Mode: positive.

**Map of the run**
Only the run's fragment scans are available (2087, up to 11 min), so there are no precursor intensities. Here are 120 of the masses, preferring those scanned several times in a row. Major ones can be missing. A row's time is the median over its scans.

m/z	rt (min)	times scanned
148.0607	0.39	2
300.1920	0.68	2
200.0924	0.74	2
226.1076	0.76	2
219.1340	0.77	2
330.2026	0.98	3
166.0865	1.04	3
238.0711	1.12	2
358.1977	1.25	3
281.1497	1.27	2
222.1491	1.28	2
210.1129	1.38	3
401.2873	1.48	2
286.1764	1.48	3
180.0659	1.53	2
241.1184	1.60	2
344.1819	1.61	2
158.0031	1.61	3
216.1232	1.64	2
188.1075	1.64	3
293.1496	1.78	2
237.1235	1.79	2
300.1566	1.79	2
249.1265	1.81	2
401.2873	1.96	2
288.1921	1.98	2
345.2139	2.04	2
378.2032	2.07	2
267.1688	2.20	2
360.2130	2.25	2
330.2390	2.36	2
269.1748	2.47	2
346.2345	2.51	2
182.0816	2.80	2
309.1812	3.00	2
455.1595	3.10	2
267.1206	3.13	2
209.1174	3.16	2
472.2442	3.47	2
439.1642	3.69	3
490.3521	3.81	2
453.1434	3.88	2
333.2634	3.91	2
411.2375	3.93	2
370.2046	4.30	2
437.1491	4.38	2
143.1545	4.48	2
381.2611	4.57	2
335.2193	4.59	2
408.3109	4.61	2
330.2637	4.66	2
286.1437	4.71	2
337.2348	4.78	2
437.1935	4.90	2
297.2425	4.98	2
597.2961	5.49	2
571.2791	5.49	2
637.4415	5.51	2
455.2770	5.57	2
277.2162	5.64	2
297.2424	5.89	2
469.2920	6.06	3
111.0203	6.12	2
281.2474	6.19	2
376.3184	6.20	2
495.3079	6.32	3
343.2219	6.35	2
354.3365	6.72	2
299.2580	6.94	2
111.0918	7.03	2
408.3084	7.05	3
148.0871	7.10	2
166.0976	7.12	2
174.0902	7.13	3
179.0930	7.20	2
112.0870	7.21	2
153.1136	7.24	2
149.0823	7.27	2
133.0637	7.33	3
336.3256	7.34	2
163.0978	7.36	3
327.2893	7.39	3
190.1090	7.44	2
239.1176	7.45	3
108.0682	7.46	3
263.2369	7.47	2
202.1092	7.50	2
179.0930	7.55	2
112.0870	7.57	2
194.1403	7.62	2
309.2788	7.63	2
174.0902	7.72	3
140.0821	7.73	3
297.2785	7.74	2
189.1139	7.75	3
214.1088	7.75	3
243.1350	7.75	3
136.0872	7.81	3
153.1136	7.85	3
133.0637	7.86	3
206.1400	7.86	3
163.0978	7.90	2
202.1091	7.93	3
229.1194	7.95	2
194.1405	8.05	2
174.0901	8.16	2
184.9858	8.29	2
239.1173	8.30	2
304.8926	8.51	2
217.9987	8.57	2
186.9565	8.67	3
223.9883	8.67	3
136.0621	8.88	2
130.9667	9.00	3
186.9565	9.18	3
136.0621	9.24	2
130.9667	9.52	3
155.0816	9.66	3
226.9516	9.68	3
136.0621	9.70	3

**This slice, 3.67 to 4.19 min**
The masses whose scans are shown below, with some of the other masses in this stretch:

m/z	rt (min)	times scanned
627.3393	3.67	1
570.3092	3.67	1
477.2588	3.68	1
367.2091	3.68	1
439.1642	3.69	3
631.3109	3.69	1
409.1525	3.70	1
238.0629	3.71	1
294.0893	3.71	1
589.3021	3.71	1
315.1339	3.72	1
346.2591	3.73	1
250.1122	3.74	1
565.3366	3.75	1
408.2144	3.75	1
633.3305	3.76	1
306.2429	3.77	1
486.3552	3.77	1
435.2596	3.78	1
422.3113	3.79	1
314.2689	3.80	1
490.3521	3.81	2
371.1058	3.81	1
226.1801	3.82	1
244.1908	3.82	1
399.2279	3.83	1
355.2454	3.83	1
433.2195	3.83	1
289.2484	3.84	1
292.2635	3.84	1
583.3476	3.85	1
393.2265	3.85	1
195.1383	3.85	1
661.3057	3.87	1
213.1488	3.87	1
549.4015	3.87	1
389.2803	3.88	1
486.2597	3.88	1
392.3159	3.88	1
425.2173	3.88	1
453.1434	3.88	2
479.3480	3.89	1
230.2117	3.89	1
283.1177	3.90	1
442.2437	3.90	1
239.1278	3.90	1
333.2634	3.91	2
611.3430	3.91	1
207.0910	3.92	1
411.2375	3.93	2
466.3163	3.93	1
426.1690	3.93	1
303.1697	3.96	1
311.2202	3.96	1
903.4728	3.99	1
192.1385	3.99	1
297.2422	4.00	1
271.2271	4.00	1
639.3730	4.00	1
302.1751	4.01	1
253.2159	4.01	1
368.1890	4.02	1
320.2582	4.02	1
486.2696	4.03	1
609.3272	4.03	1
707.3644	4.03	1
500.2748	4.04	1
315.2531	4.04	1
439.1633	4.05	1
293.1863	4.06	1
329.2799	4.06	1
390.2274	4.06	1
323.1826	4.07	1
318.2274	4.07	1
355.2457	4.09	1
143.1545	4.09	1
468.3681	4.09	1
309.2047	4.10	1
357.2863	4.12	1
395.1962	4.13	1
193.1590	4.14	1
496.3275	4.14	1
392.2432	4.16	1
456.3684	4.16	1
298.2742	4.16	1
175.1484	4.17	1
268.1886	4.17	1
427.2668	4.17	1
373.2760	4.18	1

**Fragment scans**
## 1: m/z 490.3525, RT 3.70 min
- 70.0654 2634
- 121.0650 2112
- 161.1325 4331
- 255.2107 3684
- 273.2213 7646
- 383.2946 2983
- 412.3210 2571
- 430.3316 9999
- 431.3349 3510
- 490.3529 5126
Ion formula C29H48NO5+; adduct and structure open.
Peak assignments:
- 490.3529 C29H48NO5+ precursor
- 430.3316 C27H44NO3+ loss of C2H4O2
- 412.3210 C27H42NO2+ loss of C2H6O3
- 383.2946 C26H39O2+
- 273.2213 C19H29O+
- 255.2107 C19H27+
- 161.1325 C12H17+
- 121.0650 C8H9O+
- 70.0654 C4H8N+

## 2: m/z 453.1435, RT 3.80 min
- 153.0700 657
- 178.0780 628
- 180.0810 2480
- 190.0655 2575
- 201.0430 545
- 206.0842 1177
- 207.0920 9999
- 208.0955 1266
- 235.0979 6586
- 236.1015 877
Ion formula C22H22ClN6O3+; adduct and structure open.
Peak assignments:
- 235.0979 C14H11N4+
- 207.0920 C14H11N2+
- 206.0842 C14H10N2+•
- 201.0430 C8H10ClN2O2+
- 190.0655 C14H8N+
- 180.0810 C13H10N+
- 153.0700 C12H9+

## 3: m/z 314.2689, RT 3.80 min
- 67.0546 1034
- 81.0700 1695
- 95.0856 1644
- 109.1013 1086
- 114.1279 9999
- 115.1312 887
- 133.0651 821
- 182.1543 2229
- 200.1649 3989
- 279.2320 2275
Ion formula C18H36NO3+; adduct and structure open.
Peak assignments:
- 279.2320 C18H31O2+ loss of H2O + NH3
- 200.1649 C11H22NO2+
- 182.1543 C11H20NO+
- 133.0651 C9H9O+
- 114.1279 C7H16N+
- 109.1013 C8H13+
- 95.0856 C7H11+
- 81.0700 C6H9+
- 67.0546 C5H7+

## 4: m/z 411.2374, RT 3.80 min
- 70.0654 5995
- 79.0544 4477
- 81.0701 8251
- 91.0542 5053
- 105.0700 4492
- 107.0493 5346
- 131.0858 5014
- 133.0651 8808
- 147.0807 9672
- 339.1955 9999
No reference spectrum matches. No formula scored well. Fragments with one fitting formula: 131.0858 C10H11+, 107.0493 C7H7O+, 105.0700 C8H9+, 91.0542 C7H7+, 81.0701 C6H9+, 79.0544 C6H7+, 70.0654 C4H8N+. Commonly read as 91.0542 (benzyl or tropylium), 70.0654 (proline immonium), though other structures fit.

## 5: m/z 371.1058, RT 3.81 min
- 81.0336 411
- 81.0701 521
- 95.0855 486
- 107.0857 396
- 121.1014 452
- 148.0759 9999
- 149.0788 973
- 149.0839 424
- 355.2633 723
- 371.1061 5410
Tentative composition C19H19N2O4S+.
Peak assignments:
- 371.1061 C19H19N2O4S+ precursor
- 148.0759 C9H10NO+
- 121.1014 C9H13+
- 95.0855 C7H11+
- 81.0701 C6H9+
- 81.0336 C5H5O+

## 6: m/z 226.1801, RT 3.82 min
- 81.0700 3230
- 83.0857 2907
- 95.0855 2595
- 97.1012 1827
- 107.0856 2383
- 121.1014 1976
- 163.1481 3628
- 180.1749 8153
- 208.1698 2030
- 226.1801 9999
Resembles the [M+H-H2O]+ spectrum of FA 13:1;O2 (m/z 227.1642); the precursor differs by +HN -O. Ion formula C13H24NO2+. Most simply O replaced by NH (such as acid to amide), position undetermined. The formula is firmer than the structure.
Peak assignments:
- 226.1801 C13H24NO2+ precursor
- 180.1749 C12H22N+ loss of CH2O2
- 163.1481 C12H19+ loss of CH5NO2
- 121.1014 C9H13+
- 107.0856 C8H11+
- 97.1012 C7H13+
- 95.0855 C7H11+
- 83.0857 C6H11+
- 81.0700 C6H9+

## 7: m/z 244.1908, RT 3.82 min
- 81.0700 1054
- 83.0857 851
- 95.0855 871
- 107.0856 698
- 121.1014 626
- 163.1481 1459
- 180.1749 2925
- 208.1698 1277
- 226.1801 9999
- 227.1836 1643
C13H26NO3+; most likely C13H25NO3 as [M+H]+. No structure assigned.
Possible structures for C13H25NO3 [M+H]+ (probability):
- 13-amino-13-oxotridecanoic acid, NC(=O)CCCCCCCCCCCC(=O)O (in silico), p=21%
- not listed, p=79%
Peak assignments:
- 226.1801 C13H24NO2+ loss of H2O
- 208.1698 C13H22NO+ loss of 2 H2O
- 180.1749 C12H22N+ loss of CH2O2 + H2O
- 163.1481 C12H19+
- 121.1014 C9H13+
- 107.0856 C8H11+
- 95.0855 C7H11+
- 83.0857 C6H11+
- 81.0700 C6H9+

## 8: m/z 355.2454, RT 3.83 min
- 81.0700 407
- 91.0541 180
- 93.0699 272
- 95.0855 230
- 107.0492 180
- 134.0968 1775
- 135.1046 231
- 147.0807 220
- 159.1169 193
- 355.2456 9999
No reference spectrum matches. No formula scored well. Fragments with one fitting formula: 159.1169 C12H15+, 134.0968 C9H12N+, 107.0492 C7H7O+, 95.0855 C7H11+, 93.0699 C7H9+, 91.0541 C7H7+, 81.0700 C6H9+.

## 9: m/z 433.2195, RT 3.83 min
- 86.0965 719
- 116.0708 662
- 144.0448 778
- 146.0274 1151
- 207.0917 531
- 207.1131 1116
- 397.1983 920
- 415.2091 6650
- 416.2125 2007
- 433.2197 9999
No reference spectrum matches. No formula scored well. Neutral losses: H2O to 415.2091, 2 H2O to 397.1983. Fragments with one fitting formula: 116.0708 C5H10NO2+, 86.0965 C5H12N+.

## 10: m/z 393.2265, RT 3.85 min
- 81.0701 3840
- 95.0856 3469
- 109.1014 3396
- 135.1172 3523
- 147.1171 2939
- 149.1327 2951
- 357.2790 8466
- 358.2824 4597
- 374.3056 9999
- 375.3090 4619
Tentative composition C22H33O6+. Another ion of the same compound would help confirm this.
Peak assignments:
- 149.1327 C11H17+
- 147.1171 C11H15+
- 135.1172 C10H15+
- 109.1014 C8H13+
- 95.0856 C7H11+
- 81.0701 C6H9+

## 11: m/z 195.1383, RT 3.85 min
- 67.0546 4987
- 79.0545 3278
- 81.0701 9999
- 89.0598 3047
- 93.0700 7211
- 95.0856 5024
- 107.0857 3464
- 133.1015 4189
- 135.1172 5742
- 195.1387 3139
Ion formula C12H19O2+; adduct and structure open.
Peak assignments:
- 195.1387 C12H19O2+ precursor
- 135.1172 C10H15+ loss of C2H4O2
- 133.1015 C10H13+ loss of C2H6O2
- 107.0857 C8H11+ loss of C4H8O2
- 95.0856 C7H11+
- 93.0700 C7H9+
- 81.0701 C6H9+
- 79.0545 C6H7+
- 67.0546 C5H7+

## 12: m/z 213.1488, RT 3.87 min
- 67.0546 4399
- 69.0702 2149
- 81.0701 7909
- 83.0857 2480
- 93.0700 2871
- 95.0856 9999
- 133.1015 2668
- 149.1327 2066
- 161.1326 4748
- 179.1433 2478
Ion formula C12H21O3+; adduct and structure open.
Peak assignments:
- 149.1327 C11H17+ loss of CH2O2 + H2O
- 133.1015 C10H13+
- 95.0856 C7H11+
- 93.0700 C7H9+
- 83.0857 C6H11+
- 81.0701 C6H9+
- 69.0702 C5H9+
- 67.0546 C5H7+

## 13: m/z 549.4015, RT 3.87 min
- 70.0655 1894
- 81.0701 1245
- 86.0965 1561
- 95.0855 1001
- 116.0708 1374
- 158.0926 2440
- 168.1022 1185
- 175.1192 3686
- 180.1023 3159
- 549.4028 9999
Tentative composition C30H53N4O5+.
Peak assignments:
- 549.4028 C30H53N4O5+ precursor
- 180.1023 C10H14NO2+
- 175.1192 C6H15N4O2+
- 168.1022 C9H14NO2+
- 158.0926 C6H12N3O2+
- 116.0708 C5H10NO2+
- 95.0855 C7H11+
- 86.0965 C5H12N+
- 81.0701 C6H9+
- 70.0655 C4H8N+

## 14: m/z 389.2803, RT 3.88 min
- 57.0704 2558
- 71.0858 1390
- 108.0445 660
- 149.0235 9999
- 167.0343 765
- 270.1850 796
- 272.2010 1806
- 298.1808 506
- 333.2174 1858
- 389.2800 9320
C23H37N2O3+; most likely C23H36N2O3 as [M+H]+. No structure assigned.
Possible structures for C23H36N2O3 [M+H]+ (probability):
- CC(C)(C)NC(=O)C1(O)CCC2C3CCC4NC(=O)C=CC4(C)C3CCC21C, p=9%
- CC(C)(C)NC(=O)C1CCC2C3CC(O)C4NC(=O)C=CC4(C)C3CCC12C, p=4%
- CC(C)(C)NC(=O)C1CC(O)C2C3CCC4NC(=O)C=CC4(C)C3CCC12C, p=4%
- not listed, p=83%
Peak assignments:
- 389.2800 C23H37N2O3+ precursor
- 333.2174 C19H29N2O3+ loss of C4H8
- 272.2010 C18H26NO+
- 270.1850 C18H24NO+
- 149.0235 C8H5O3+
- 108.0445 C6H6NO+
- 71.0858 C5H11+
- 57.0704 C4H9+

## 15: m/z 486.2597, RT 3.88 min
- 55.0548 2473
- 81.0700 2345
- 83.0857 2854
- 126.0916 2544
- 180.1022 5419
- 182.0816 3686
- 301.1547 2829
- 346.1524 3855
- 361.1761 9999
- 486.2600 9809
C26H36N3O6+; most likely C26H35N3O6 as [M+H]+. No structure assigned.
Peak assignments:
- 486.2600 C26H36N3O6+ precursor
- 361.1761 C19H25N2O5+
- 346.1524 C18H22N2O5+•
- 301.1547 C17H21N2O3+
- 182.0816 C9H12NO3+
- 180.1022 C10H14NO2+
- 126.0916 C7H12NO+
- 83.0857 C6H11+
- 81.0700 C6H9+
- 55.0548 C4H7+

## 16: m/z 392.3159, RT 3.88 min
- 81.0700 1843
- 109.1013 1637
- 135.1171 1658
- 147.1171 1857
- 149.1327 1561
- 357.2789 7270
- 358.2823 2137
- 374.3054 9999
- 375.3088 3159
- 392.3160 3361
[M+H]+ of C24H41NO3; a weak lead is CC(CCC(=O)O)C1CCC2C3C(O)CC4CC(N)CCC4(C)C3CCC12C or something close to it.
Possible structures for C24H41NO3 [M+H]+ (probability):
- CC(CCC(=O)O)C1CCC2C3C(O)CC4CC(N)CCC4(C)C3CCC12C, p=12%
- CC(CCC(=O)O)C1CCC2C3CCC4CC(N)CCC4(C)C3CC(O)C12C, p=8%
- not listed, p=80%
Peak assignments:
- 392.3160 C24H42NO3+ precursor
- 374.3054 C24H40NO2+ loss of H2O
- 357.2789 C24H37O2+ loss of H2O + NH3
- 149.1327 C11H17+
- 147.1171 C11H15+
- 135.1171 C10H15+
- 109.1013 C8H13+
- 81.0700 C6H9+

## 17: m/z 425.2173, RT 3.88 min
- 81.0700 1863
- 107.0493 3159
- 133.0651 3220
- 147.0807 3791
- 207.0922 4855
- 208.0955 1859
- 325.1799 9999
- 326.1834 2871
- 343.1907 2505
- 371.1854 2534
C22H33O8+; most likely C22H32O8 as [M+H]+. No structure assigned.
Peak assignments:
- 371.1854 C22H27O5+ loss of 3 H2O
- 343.1907 C21H27O4+
- 325.1799 C21H25O3+
- 147.0807 C10H11O+
- 133.0651 C9H9O+
- 107.0493 C7H7O+
- 81.0700 C6H9+

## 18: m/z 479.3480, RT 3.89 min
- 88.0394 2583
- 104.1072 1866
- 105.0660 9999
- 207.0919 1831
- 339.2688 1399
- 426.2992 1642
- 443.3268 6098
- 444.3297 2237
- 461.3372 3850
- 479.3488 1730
C27H47N2O5+; most likely C27H46N2O5 as [M+H]+. No structure assigned.
Peak assignments:
- 479.3488 C27H47N2O5+ precursor
- 461.3372 C27H45N2O4+ loss of H2O
- 443.3268 C27H43N2O3+ loss of 2 H2O
- 339.2688 C24H35O+
- 207.0919 C14H11N2+
- 105.0660 C3H9N2O2+
- 104.1072 C5H14NO+
- 88.0394 C3H6NO2+

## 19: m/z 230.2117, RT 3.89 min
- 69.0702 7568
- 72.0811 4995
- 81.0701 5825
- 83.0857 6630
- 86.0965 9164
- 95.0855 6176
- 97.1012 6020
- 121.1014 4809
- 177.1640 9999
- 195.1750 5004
Ion formula C13H28NO2+; adduct and structure open.
Peak assignments:
- 195.1750 C13H23O+ loss of H2O + NH3
- 177.1640 C13H21+ loss of 2 H2O + NH3
- 121.1014 C9H13+
- 97.1012 C7H13+
- 95.0855 C7H11+
- 86.0965 C5H12N+
- 83.0857 C6H11+
- 81.0701 C6H9+
- 72.0811 C4H10N+
- 69.0702 C5H9+

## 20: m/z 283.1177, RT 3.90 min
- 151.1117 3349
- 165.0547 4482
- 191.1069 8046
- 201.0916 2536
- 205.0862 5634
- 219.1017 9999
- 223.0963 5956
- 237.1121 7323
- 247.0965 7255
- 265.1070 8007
C14H19O6+; most likely C14H18O6 as [M+H]+. No structure assigned.
Peak assignments:
- 265.1070 C14H17O5+ loss of H2O
- 247.0965 C14H15O4+ loss of 2 H2O
- 237.1121 C13H17O4+ loss of CH2O2
- 223.0963 C12H15O4+ loss of C2H4O2
- 219.1017 C13H15O3+ loss of CH2O2 + H2O
- 205.0862 C12H13O3+ loss of C2H6O3
- 201.0916 C13H13O2+
- 191.1069 C12H15O2+ loss of C2H4O4
- 165.0547 C9H9O3+
- 151.1117 C10H15O+

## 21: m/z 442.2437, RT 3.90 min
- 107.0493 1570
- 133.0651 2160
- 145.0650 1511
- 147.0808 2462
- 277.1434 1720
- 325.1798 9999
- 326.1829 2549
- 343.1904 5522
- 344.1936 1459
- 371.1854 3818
Elutes with scan 17, and together they fit one molecule, C22H32O8, as [M+H]+ there and [M+NH4]+ here. The ion is then C22H36NO8+.
Peak assignments:
- 371.1854 C22H27O5+
- 343.1904 C21H27O4+
- 325.1798 C21H25O3+
- 277.1434 C16H21O4+
- 147.0808 C10H11O+
- 145.0650 C10H9O+
- 133.0651 C9H9O+
- 107.0493 C7H7O+

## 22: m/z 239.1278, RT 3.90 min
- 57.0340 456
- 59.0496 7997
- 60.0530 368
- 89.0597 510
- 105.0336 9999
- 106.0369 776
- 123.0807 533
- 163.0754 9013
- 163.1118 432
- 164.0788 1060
C13H19O4+; most likely C13H18O4 as [M+H]+. No structure assigned.
Possible structures for C13H18O4 [M+H]+ (probability):
- 1-(2-hydroxypropoxy)propan-2-yl benzoate, CC(O)COCC(C)OC(=O)c1ccccc1, p=10%
- not listed, p=90%
Peak assignments:
- 163.1118 C11H15O+ loss of C2H4O3
- 163.0754 C10H11O2+ loss of C3H8O2
- 123.0807 C8H11O+
- 105.0336 C7H5O+
- 89.0597 C4H9O2+
- 59.0496 C3H7O+
- 57.0340 C3H5O+

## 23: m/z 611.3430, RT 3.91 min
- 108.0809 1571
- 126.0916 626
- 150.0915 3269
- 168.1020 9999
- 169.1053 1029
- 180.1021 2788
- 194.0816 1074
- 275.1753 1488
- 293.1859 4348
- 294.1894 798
Tentative composition C33H47N4O7+.
Peak assignments:
- 293.1859 C16H25N2O3+
- 275.1753 C16H23N2O2+
- 194.0816 C10H12NO3+
- 180.1021 C10H14NO2+
- 168.1020 C9H14NO2+
- 150.0915 C9H12NO+
- 126.0916 C7H12NO+
- 108.0809 C7H10N+

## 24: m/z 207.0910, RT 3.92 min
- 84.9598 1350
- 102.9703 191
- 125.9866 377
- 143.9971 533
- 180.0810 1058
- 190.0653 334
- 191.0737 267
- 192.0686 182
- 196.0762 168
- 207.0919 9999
Tentative composition C14H11N2+. Possibly formed in the source.

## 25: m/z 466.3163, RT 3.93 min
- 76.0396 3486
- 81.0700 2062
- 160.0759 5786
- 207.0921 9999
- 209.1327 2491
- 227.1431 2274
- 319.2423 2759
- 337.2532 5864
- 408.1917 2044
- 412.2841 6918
Ion formula C26H44NO6+; adduct and structure open.
Peak assignments:
- 412.2841 C26H38NO3+ loss of 3 H2O
- 337.2532 C24H33O+
- 319.2423 C24H31+
- 227.1431 C16H19O+
- 209.1327 C16H17+
- 160.0759 C10H10NO+
- 81.0700 C6H9+
- 76.0396 C2H6NO2+

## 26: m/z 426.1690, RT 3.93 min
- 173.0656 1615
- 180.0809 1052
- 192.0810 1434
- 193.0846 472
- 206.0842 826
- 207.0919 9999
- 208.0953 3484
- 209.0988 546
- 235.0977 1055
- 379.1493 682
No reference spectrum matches. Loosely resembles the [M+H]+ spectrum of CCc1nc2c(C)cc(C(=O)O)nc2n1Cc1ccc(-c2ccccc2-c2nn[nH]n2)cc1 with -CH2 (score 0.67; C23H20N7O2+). No formula scored well.

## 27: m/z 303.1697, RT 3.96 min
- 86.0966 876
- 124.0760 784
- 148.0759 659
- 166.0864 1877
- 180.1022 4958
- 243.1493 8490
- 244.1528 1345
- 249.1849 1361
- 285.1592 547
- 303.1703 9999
C17H23N2O3+; most likely C17H22N2O3 as [M+H]+. No structure assigned.
Possible structures for C17H22N2O3 [M+H]+ (probability):
- CCC1=C(C)C(=O)NC1=Cc1[nH]c(C)c(CCC(=O)O)c1C, p=17%
- CCC1=C(C)C(=O)NC1=Cc1[nH]c(C)c(CC(=O)OC)c1C, p=4%
- C=CC1=C(C)C(Cc2[nH]cc(CCC(=O)OC)c2C)NC1=O, p=4%
- not listed, p=75%
Peak assignments:
- 303.1703 C17H23N2O3+ precursor
- 285.1592 C17H21N2O2+ loss of H2O
- 243.1493 C15H19N2O+ loss of C2H4O2
- 180.1022 C10H14NO2+
- 166.0864 C9H12NO2+
- 148.0759 C9H10NO+
- 124.0760 C7H10NO+
- 86.0966 C5H12N+

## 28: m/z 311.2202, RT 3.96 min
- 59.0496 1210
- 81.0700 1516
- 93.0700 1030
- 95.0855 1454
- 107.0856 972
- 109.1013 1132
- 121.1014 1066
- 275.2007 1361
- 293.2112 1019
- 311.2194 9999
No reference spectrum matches. No formula scored well. Neutral losses: H2O to 293.2112, 2 H2O to 275.2007. Fragments with one fitting formula: 121.1014 C9H13+, 109.1013 C8H13+, 107.0856 C8H11+, 95.0855 C7H11+, 93.0700 C7H9+, 81.0700 C6H9+, 59.0496 C3H7O+.

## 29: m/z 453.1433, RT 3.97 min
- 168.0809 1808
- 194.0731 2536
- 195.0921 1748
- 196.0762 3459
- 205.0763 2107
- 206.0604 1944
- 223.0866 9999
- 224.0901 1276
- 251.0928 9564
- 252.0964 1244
C22H22ClN6O3+; most likely C22H21ClN6O3 as [M+H]+. No structure assigned.
Possible structures for C22H21ClN6O3 [M+H]+ (probability):
- CCCCc1nc(Cl)c(C(=O)O)n1Cc1ccc(-c2ccccc2-c2nn[nH]n2)c(O)c1 (in silico), p=9%
- CCCCc1nc(Cl)c(C(=O)O)n1Cc1ccc(-c2ccc(O)cc2-c2nn[nH]n2)cc1, p=8%
- CCCCc1nc(Cl)c(C(=O)O)n1Cc1ccc(-c2cc(O)ccc2-c2nn[nH]n2)cc1 (in silico), p=4%
- not listed, p=79%
Peak assignments:
- 251.0928 C14H11N4O+
- 223.0866 C14H11N2O+
- 206.0604 C14H8NO+
- 205.0763 C14H9N2+
- 196.0762 C13H10NO+
- 195.0921 C13H11N2+
- 194.0731 C11H13ClN+
- 168.0809 C12H10N+

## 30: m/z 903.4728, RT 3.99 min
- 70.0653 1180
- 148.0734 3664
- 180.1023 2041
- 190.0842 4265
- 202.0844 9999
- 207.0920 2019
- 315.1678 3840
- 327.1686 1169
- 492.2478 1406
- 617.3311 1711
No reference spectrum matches. No formula scored well. Fragments with one fitting formula: 70.0653 C4H8N+.

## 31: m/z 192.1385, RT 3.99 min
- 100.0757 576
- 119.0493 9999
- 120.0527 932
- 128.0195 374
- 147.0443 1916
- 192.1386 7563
Ion formula C12H18NO+; adduct and structure open.
Peak assignments:
- 192.1386 C12H18NO+ precursor
- 119.0493 C8H7O+ loss of C4H11N
- 100.0757 C5H10NO+ loss of C7H8

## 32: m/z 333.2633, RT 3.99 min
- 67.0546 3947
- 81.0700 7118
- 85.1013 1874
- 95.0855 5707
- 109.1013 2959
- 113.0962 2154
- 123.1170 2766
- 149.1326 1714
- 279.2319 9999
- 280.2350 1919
C18H37O5+; most likely C18H36O5 as [M+H]+. No structure assigned.
Possible structures for C18H36O5 [M+H]+ (probability):
- CCCCCC(O)C(O)CC(O)CCCCCCCCC(=O)O (in silico), p=5%
- 9,10,13-trihydroxystearic acid, CCCCCC(O)CCC(O)C(O)CCCCCCCC(=O)O, p=4%
- 9,12,13-trihydroxyoctadecanoic acid, CCCCCC(O)C(O)CCC(O)CCCCCCCC(=O)O (in silico), p=3%
- not listed, p=88%
Peak assignments:
- 279.2319 C18H31O2+ loss of 3 H2O
- 149.1326 C11H17+
- 123.1170 C9H15+
- 113.0962 C7H13O+
- 109.1013 C8H13+
- 95.0855 C7H11+
- 85.1013 C6H13+
- 81.0700 C6H9+
- 67.0546 C5H7+

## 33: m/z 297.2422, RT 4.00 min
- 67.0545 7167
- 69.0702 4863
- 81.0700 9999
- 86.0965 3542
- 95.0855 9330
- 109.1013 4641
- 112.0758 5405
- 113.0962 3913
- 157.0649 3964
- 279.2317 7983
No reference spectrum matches. No formula scored well. Neutral losses: H2O to 279.2317. Fragments with one fitting formula: 113.0962 C7H13O+, 109.1013 C8H13+, 95.0855 C7H11+, 86.0965 C5H12N+, 81.0700 C6H9+, 69.0702 C5H9+, 67.0545 C5H7+. Commonly read as 86.0965 (leucine or isoleucine immonium), though other structures fit.

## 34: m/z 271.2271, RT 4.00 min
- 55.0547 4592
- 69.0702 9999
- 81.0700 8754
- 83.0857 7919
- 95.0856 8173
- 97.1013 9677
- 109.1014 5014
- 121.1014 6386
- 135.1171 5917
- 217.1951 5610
Ion formula C16H31O3+; adduct and structure open.
Peak assignments:
- 217.1951 C16H25+ loss of 3 H2O
- 135.1171 C10H15+
- 121.1014 C9H13+
- 109.1014 C8H13+
- 97.1013 C7H13+
- 95.0856 C7H11+
- 83.0857 C6H11+
- 81.0700 C6H9+
- 69.0702 C5H9+
- 55.0547 C4H7+

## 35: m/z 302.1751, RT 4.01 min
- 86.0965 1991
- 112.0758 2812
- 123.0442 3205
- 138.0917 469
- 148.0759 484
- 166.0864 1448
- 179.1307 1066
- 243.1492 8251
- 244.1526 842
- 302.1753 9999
C18H24NO3+; most likely C18H23NO3 as [M+H]+. No structure assigned.
Possible structures for C18H23NO3 [M+H]+ (probability):
- O=C(C=CC=CCCc1ccc(O)c(O)c1)N1CCCCC1 (in silico), p=17%
- not listed, p=83%
Peak assignments:
- 302.1753 C18H24NO3+ precursor
- 179.1307 C11H17NO+•
- 166.0864 C9H12NO2+
- 148.0759 C9H10NO+
- 138.0917 C8H12NO+
- 123.0442 C7H7O2+
- 112.0758 C6H10NO+
- 86.0965 C5H12N+

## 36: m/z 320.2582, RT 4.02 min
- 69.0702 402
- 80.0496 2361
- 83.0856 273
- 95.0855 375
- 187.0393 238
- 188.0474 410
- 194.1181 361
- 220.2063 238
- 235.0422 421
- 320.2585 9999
C20H34NO2+; most likely C20H34NO2 as [M]+. No structure assigned.
Possible structures for C20H34NO2 [M]+ (probability):
- 15-pyridin-1-ium-1-ylpentadecanoic acid, O=C(O)CCCCCCCCCCCCCC[n+]1ccccc1, p=48%
- not listed, p=52%
Peak assignments:
- 320.2585 C20H34NO2+ precursor
- 220.2063 C15H26N+
- 194.1181 C11H16NO2+
- 95.0855 C7H11+
- 83.0856 C6H11+
- 80.0496 C5H6N+
- 69.0702 C5H9+

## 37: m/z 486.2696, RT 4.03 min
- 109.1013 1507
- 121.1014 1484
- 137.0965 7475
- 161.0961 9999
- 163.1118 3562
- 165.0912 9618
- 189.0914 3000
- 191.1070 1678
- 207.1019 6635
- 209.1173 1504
C24H40NO9+; most likely C24H36O9 as [M+NH4]+. No structure assigned.
Peak assignments:
- 209.1173 C12H17O3+
- 207.1019 C12H15O3+
- 191.1070 C12H15O2+
- 189.0914 C12H13O2+
- 165.0912 C10H13O2+
- 163.1118 C11H15O+
- 161.0961 C11H13O+
- 137.0965 C9H13O+
- 121.1014 C9H13+
- 109.1013 C8H13+

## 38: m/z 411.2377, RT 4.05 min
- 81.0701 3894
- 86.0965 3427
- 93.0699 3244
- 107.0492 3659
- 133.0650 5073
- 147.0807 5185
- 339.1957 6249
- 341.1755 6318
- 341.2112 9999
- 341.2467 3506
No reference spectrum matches. No formula scored well. Fragments with one fitting formula: 107.0492 C7H7O+, 93.0699 C7H9+, 86.0965 C5H12N+, 81.0701 C6H9+. Commonly read as 86.0965 (leucine or isoleucine immonium), though other structures fit.

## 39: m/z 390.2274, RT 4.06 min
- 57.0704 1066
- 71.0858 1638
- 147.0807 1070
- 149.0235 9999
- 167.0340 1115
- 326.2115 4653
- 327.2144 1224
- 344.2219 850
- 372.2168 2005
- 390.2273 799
Ion formula C22H32NO5+; adduct and structure open.
Peak assignments:
- 390.2273 C22H32NO5+ precursor
- 372.2168 C22H30NO4+ loss of H2O
- 344.2219 C21H30NO3+ loss of CH2O2
- 326.2115 C21H28NO2+ loss of CH2O2 + H2O
- 167.0340 C8H7O4+
- 149.0235 C8H5O3+
- 147.0807 C10H11O+
- 71.0858 C5H11+
- 57.0704 C4H9+

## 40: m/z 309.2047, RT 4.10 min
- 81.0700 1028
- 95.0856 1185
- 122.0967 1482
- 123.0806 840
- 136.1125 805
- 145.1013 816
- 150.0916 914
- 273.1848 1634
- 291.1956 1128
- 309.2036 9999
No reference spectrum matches. No formula scored well. Neutral losses: H2O to 291.1956, 2 H2O to 273.1848. Fragments with one fitting formula: 145.1013 C11H13+, 136.1125 C9H14N+, 123.0806 C8H11O+, 122.0967 C8H12N+, 95.0856 C7H11+, 81.0700 C6H9+.

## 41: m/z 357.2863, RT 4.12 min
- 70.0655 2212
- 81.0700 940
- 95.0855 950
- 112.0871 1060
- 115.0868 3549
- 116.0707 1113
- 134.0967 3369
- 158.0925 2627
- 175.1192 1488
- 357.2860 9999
Likely Arg-C12:0, CCCCCCCCCCCC(=O)NC(CCCNC(=N)N)C(=O)O or a close isomer (C18H36N4O3, [M+H]+).
Possible structures for C18H36N4O3 [M+H]+ (probability):
- Arg-C12:0, CCCCCCCCCCCC(=O)NC(CCCNC(=N)N)C(=O)O, p=45%
- not listed, p=55%
Peak assignments:
- 357.2860 C18H37N4O3+ precursor
- 175.1192 C6H15N4O2+
- 158.0925 C6H12N3O2+
- 134.0967 C9H12N+
- 116.0707 C5H10NO2+
- 115.0868 C5H11N2O+
- 112.0871 C5H10N3+
- 95.0855 C7H11+
- 81.0700 C6H9+
- 70.0655 C4H8N+

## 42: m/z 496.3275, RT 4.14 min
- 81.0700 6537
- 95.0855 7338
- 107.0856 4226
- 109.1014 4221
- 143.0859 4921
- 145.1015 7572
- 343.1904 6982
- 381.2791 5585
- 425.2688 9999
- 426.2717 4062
Tentative composition C27H46NO7+.
Peak assignments:
- 425.2688 C27H37O4+
- 381.2791 C26H37O2+
- 145.1015 C11H13+
- 143.0859 C11H11+
- 109.1014 C8H13+
- 107.0856 C8H11+
- 95.0855 C7H11+
- 81.0700 C6H9+

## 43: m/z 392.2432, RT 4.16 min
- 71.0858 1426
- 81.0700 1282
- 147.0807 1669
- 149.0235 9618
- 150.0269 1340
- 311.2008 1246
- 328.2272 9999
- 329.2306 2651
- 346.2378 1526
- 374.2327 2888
C22H34NO5+; most likely C22H33NO5 as [M+H]+. No structure assigned.
Peak assignments:
- 374.2327 C22H32NO4+ loss of H2O
- 346.2378 C21H32NO3+ loss of CH2O2
- 328.2272 C21H30NO2+ loss of CH2O2 + H2O
- 311.2008 C21H27O2+
- 149.0235 C8H5O3+
- 147.0807 C10H11O+
- 81.0700 C6H9+
- 71.0858 C5H11+

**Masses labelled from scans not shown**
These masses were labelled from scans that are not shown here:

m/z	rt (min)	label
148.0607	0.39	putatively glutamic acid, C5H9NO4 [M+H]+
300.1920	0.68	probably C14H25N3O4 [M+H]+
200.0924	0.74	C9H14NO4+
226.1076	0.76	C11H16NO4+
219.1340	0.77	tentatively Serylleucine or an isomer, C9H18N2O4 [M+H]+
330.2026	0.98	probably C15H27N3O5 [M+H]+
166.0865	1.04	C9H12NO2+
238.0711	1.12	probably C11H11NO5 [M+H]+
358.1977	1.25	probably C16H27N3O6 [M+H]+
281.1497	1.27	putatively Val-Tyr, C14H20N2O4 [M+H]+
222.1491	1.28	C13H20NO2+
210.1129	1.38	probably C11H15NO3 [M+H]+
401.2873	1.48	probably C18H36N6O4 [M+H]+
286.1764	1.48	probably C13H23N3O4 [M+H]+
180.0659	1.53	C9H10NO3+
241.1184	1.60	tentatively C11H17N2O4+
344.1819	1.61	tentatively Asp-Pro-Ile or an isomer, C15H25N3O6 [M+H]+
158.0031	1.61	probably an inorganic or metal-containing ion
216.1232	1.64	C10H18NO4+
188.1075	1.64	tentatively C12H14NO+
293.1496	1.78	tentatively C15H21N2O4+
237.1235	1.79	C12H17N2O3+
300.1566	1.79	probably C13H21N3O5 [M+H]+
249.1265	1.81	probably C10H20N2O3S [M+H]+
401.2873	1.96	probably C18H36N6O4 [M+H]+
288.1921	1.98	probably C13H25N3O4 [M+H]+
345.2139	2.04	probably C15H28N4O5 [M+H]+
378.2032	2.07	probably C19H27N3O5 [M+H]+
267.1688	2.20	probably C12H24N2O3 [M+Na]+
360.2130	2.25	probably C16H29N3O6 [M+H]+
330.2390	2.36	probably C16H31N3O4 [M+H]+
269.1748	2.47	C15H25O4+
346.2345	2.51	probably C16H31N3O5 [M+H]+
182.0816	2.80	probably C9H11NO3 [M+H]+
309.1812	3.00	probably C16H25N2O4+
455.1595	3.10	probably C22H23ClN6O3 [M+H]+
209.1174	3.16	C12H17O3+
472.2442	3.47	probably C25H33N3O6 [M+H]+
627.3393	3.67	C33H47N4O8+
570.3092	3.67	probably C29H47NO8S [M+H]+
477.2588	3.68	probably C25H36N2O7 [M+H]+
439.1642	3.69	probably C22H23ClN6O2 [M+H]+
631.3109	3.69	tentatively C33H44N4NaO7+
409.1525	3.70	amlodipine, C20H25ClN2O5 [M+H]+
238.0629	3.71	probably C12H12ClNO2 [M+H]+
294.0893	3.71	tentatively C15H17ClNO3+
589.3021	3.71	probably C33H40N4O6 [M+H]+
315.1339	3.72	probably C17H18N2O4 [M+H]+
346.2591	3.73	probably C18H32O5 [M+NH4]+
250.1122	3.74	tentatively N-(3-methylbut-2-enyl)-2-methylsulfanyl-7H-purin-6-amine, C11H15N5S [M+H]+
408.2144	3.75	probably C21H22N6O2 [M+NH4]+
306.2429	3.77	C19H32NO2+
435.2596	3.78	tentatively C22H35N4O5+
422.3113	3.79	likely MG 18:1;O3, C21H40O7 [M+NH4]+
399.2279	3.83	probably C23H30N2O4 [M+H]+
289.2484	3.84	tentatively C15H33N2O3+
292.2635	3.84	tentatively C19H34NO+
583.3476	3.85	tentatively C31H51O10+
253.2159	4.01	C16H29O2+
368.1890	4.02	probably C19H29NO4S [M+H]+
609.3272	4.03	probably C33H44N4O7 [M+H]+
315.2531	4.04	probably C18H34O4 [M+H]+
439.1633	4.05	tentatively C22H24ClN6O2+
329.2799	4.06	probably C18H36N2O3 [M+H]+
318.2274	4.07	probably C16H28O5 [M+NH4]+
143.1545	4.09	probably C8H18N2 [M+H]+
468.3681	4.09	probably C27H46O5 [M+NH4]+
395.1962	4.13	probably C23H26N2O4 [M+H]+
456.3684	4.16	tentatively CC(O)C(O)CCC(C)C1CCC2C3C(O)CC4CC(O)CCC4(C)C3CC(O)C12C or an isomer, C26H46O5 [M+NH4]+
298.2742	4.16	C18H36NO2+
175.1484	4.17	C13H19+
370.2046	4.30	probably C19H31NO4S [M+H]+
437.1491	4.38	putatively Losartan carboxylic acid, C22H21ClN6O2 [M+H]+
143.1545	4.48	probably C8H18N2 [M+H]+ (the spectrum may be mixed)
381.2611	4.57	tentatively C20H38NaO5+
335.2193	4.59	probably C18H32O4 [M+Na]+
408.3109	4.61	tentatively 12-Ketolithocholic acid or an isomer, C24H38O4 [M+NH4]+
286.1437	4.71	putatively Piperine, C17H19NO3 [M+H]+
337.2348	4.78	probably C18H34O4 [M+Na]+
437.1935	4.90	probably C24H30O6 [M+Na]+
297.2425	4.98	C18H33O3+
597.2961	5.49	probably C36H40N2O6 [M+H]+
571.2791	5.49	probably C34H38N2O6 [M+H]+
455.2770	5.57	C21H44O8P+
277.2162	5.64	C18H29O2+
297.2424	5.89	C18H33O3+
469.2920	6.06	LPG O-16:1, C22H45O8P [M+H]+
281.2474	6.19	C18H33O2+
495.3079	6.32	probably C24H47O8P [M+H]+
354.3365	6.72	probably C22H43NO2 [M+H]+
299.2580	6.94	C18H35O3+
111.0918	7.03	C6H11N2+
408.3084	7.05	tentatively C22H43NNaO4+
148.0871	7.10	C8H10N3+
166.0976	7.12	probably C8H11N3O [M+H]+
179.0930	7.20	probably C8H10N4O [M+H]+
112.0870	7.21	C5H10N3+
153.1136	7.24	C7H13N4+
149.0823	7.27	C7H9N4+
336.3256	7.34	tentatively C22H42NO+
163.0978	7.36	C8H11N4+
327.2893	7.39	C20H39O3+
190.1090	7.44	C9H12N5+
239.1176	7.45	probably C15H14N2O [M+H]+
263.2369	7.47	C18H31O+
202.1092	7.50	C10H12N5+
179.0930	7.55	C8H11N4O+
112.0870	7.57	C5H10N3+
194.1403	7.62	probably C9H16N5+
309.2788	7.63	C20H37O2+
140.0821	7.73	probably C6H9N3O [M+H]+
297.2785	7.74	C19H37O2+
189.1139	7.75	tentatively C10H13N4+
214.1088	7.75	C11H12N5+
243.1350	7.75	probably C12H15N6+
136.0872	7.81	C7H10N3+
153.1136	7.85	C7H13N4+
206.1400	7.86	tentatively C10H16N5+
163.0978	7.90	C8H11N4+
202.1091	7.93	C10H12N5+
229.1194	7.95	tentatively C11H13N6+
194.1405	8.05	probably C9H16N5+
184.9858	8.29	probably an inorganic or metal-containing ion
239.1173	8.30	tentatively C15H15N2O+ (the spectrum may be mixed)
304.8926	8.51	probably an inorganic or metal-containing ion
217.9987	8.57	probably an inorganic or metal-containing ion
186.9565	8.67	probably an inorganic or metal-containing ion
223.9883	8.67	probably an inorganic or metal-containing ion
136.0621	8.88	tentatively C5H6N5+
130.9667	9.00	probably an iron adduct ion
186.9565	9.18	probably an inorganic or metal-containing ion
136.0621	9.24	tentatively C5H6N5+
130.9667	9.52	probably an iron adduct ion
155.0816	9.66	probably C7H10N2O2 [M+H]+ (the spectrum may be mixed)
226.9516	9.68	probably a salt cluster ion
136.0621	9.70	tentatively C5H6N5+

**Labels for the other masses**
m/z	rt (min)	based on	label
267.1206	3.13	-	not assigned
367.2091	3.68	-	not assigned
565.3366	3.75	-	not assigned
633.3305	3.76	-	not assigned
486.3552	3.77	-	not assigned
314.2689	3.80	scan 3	C18H36NO3+
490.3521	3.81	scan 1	C29H48NO5+
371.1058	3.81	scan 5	tentatively C19H19N2O4S+
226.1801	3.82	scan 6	C13H24NO2+
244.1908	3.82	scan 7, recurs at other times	probably C13H25NO3 [M+H]+ (perhaps background, or a peak's tail)
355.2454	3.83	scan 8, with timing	probably [M+Na]+ of the molecule that gives 333.2634 (C18H36O5)
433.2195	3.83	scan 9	not assigned
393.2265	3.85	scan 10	tentatively C22H33O6+
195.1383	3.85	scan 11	C12H19O2+
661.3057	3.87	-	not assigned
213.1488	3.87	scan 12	C12H21O3+
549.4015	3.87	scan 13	tentatively C30H53N4O5+
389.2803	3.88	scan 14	probably C23H36N2O3 [M+H]+
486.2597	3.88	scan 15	probably C26H35N3O6 [M+H]+
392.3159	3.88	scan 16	tentatively CC(CCC(=O)O)C1CCC2C3C(O)CC4CC(N)CCC4(C)C3CCC12C or an isomer, C24H41NO3 [M+H]+
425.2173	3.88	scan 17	probably C22H32O8 [M+H]+
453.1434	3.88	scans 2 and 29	probably C22H21ClN6O3 [M+H]+
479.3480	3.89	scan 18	probably C27H46N2O5 [M+H]+
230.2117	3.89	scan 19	C13H28NO2+
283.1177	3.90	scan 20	probably C14H18O6 [M+H]+
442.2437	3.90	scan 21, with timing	probably [M+NH4]+ of the molecule that gives 425.2173 (C22H32O8)
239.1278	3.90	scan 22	probably C13H18O4 [M+H]+
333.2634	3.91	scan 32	probably C18H36O5 [M+H]+
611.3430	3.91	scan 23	tentatively C33H47N4O7+
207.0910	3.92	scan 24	tentatively C14H11N2+
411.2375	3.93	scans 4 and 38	not assigned
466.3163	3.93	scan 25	C26H44NO6+
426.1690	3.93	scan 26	not assigned
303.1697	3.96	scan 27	probably C17H22N2O3 [M+H]+
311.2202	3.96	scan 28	not assigned
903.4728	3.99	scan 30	not assigned
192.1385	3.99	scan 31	C12H18NO+
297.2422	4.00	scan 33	not assigned
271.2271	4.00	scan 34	C16H31O3+
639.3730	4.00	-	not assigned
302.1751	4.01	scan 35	probably C18H23NO3 [M+H]+
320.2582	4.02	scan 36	probably C20H34NO2 [M]+
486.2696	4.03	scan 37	probably C24H36O9 [M+NH4]+
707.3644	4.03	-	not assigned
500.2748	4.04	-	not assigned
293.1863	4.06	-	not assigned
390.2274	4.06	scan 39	C22H32NO5+
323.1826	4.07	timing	probably [M+Na]+ of the molecule that gives 318.2274 (C16H28O5)
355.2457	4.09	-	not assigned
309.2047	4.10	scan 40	not assigned
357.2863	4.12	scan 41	likely Arg-C12:0 or an isomer, C18H36N4O3 [M+H]+
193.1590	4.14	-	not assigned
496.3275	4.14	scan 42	tentatively C27H46NO7+
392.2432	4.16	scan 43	probably C22H33NO5 [M+H]+
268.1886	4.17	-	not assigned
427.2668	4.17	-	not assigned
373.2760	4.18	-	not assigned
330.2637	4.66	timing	probably [M+NH4]+ of the molecule that gives 335.2193 (C18H32O4)
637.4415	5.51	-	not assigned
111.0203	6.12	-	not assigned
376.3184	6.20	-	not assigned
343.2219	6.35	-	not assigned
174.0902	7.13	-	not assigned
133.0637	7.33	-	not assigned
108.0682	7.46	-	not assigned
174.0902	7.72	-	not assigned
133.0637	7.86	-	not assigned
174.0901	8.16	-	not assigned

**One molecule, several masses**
- At 3.88 min, 2 masses probably come from one molecule, C22H32O8: 425.2173 [M+H]+ and 442.2437 [M+NH4]+.
- At 3.91 min, 2 masses probably come from one molecule, C18H36O5: 333.2634 [M+H]+ and 355.2454 [M+Na]+.
- At 4.07 min, 2 masses probably come from one molecule, C16H28O5: 318.2274 [M+NH4]+ and 323.1826 [M+Na]+.
- At 4.59 min, 2 masses probably come from one molecule, C18H32O4: 335.2193 [M+Na]+ and 330.2637 [M+NH4]+.